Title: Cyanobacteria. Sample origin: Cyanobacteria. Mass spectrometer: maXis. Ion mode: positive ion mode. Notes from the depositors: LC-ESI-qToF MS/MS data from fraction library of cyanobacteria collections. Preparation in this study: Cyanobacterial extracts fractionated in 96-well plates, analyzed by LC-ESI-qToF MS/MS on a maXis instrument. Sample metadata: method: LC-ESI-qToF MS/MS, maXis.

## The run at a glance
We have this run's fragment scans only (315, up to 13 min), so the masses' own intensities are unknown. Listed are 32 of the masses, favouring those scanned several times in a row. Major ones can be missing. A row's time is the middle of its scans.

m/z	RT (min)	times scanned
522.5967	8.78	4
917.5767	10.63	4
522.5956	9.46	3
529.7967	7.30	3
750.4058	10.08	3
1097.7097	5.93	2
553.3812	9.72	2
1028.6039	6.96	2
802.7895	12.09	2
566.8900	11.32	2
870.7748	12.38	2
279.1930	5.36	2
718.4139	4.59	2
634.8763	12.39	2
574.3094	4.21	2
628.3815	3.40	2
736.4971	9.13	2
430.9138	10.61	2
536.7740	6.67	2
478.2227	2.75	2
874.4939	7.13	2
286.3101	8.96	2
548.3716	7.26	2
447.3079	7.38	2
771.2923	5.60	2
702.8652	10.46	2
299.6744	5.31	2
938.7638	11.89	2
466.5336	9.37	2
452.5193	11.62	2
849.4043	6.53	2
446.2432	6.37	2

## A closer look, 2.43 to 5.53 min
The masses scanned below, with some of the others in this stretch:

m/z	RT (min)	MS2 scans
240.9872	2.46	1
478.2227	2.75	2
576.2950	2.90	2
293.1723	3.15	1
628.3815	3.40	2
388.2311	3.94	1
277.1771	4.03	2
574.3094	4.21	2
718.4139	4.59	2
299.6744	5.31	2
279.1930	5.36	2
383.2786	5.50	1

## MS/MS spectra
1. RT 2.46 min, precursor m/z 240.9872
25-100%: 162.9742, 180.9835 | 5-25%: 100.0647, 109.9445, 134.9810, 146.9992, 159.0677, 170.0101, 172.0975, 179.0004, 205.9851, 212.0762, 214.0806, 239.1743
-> Likely inorganic or metal-containing ion. A better scan would help confirm this.

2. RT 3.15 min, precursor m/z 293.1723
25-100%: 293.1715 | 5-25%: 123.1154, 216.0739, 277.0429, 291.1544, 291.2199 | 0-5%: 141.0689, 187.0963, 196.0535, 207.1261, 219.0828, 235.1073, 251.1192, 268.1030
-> Best ion formula, uncertain: C17H25O4+. A better scan would help confirm this.

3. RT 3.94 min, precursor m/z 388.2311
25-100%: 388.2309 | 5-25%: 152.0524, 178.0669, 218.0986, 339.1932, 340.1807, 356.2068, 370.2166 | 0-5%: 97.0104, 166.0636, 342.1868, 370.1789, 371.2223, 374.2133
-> Best ion formula, uncertain: C23H34NO2S+. This ion alone may not settle the call.
Peaks: m/z 388.2309 C23H34NO2S+ precursor; m/z 374.2133 C22H32NO2S+ (CH2 lost); m/z 370.2166 C23H32NOS+ (H2O lost); m/z 356.2068 C22H30NOS+ (CH4O lost); m/z 342.1868 C21H28NOS+ (C2H6O lost); m/z 218.0986 C13H16NS+; m/z 166.0636 C12H8N+; m/z 152.0524 C8H10NS+; m/z 97.0104 C5H5S+

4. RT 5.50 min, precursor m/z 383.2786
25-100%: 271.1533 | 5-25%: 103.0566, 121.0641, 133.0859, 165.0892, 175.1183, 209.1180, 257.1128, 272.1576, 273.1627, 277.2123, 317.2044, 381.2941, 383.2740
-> Best ion formula, uncertain: C22H39O5+. This ion alone may not settle the call.
Peaks: m/z 271.1533 C14H23O5+; m/z 209.1180 C12H17O3+; m/z 165.0892 C10H13O2+; m/z 121.0641 C8H9O+

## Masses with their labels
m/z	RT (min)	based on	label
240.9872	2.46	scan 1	probably an inorganic or metal-containing ion
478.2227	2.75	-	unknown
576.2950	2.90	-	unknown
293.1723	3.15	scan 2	tentatively C17H25O4+
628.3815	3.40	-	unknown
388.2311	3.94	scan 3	tentatively C23H34NO2S+
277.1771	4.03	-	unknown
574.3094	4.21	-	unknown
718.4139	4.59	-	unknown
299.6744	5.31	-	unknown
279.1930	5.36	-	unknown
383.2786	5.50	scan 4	tentatively C22H39O5+